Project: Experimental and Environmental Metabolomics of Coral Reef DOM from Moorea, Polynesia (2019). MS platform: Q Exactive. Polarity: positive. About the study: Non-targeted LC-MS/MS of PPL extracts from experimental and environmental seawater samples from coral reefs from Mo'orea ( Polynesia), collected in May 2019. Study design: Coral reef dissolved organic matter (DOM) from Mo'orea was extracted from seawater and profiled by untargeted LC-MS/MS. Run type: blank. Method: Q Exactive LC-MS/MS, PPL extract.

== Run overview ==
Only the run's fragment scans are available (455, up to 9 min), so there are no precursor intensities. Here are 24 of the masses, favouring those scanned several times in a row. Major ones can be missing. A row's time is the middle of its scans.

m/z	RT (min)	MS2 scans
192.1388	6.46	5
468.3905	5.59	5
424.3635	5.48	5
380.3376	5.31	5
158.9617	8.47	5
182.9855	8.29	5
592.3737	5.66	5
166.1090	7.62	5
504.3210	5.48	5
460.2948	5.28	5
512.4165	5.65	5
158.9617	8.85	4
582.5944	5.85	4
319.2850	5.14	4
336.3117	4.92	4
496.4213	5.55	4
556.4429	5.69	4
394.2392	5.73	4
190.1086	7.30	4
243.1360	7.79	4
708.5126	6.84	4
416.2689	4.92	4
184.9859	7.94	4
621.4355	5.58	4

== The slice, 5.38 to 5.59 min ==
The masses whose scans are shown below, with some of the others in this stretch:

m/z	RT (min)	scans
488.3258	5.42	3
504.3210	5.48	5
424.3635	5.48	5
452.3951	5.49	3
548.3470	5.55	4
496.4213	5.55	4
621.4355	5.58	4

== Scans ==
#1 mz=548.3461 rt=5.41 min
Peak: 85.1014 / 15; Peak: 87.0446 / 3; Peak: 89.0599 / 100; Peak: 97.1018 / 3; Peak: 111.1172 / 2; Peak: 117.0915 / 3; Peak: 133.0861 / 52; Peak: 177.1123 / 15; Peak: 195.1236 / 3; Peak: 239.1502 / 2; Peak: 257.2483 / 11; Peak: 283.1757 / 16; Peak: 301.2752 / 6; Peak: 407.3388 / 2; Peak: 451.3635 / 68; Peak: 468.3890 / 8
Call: Tentatively CCCCCCCCCCCCOCCOCCOCCOCCOCCOCCOS(=O)(=O)O or a related isomer (C24H50O10S, [M+NH4]+). Class: Organic sulfuric acids and derivatives.
Peak formulas, by exact mass: 451.3635 C24H51O7+ (H3NO3S lost); 301.2752 C18H37O3+; 283.1757 C12H27O7+; 257.2483 C16H33O2+; 177.1123 C8H17O4+; 89.0599 C4H9O2+; 85.1014 C6H13+

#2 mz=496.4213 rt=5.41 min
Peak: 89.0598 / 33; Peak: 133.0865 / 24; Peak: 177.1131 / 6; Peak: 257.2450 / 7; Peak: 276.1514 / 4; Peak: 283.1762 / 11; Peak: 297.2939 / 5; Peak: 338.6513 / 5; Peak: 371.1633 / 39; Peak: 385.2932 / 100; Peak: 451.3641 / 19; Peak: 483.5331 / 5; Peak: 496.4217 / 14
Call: Ion formula C26H58NO7+; adduct and structure open. This scan alone may not settle the call. Much of the strong signal is not assigned to this ion.

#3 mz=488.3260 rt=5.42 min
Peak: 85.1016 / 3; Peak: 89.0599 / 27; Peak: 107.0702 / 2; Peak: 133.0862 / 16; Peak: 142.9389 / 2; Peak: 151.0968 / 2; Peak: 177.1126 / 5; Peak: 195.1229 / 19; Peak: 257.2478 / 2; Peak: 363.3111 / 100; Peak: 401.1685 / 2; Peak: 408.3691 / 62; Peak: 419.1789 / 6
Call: Tentatively CCCCCCCCCCCCCCOCCOCCOCCOCCOS(=O)(=O)O or a related isomer (C22H46O8S, [M+NH4]+). This scan alone may not settle the call.
Peak formulas, by exact mass: 363.3111 C20H43O5+ (C2H7NO3S lost); 195.1229 C8H19O5+; 177.1126 C8H17O4+; 89.0599 C4H9O2+

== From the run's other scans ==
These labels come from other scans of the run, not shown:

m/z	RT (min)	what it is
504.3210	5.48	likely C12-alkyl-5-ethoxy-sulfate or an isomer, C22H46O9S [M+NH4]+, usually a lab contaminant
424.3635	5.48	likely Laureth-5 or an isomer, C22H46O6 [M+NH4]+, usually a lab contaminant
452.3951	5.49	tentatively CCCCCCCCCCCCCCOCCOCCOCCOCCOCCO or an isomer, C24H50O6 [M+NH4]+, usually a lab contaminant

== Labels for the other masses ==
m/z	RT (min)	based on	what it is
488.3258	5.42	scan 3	tentatively CCCCCCCCCCCCCCOCCOCCOCCOCCOS(=O)(=O)O or an isomer, C22H46O8S [M+NH4]+, usually a lab contaminant
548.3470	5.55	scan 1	tentatively CCCCCCCCCCCCOCCOCCOCCOCCOCCOCCOS(=O)(=O)O or an isomer, C24H50O10S [M+NH4]+, usually a lab contaminant
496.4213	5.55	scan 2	probably C26H58NO7+ (the spectrum may be mixed)
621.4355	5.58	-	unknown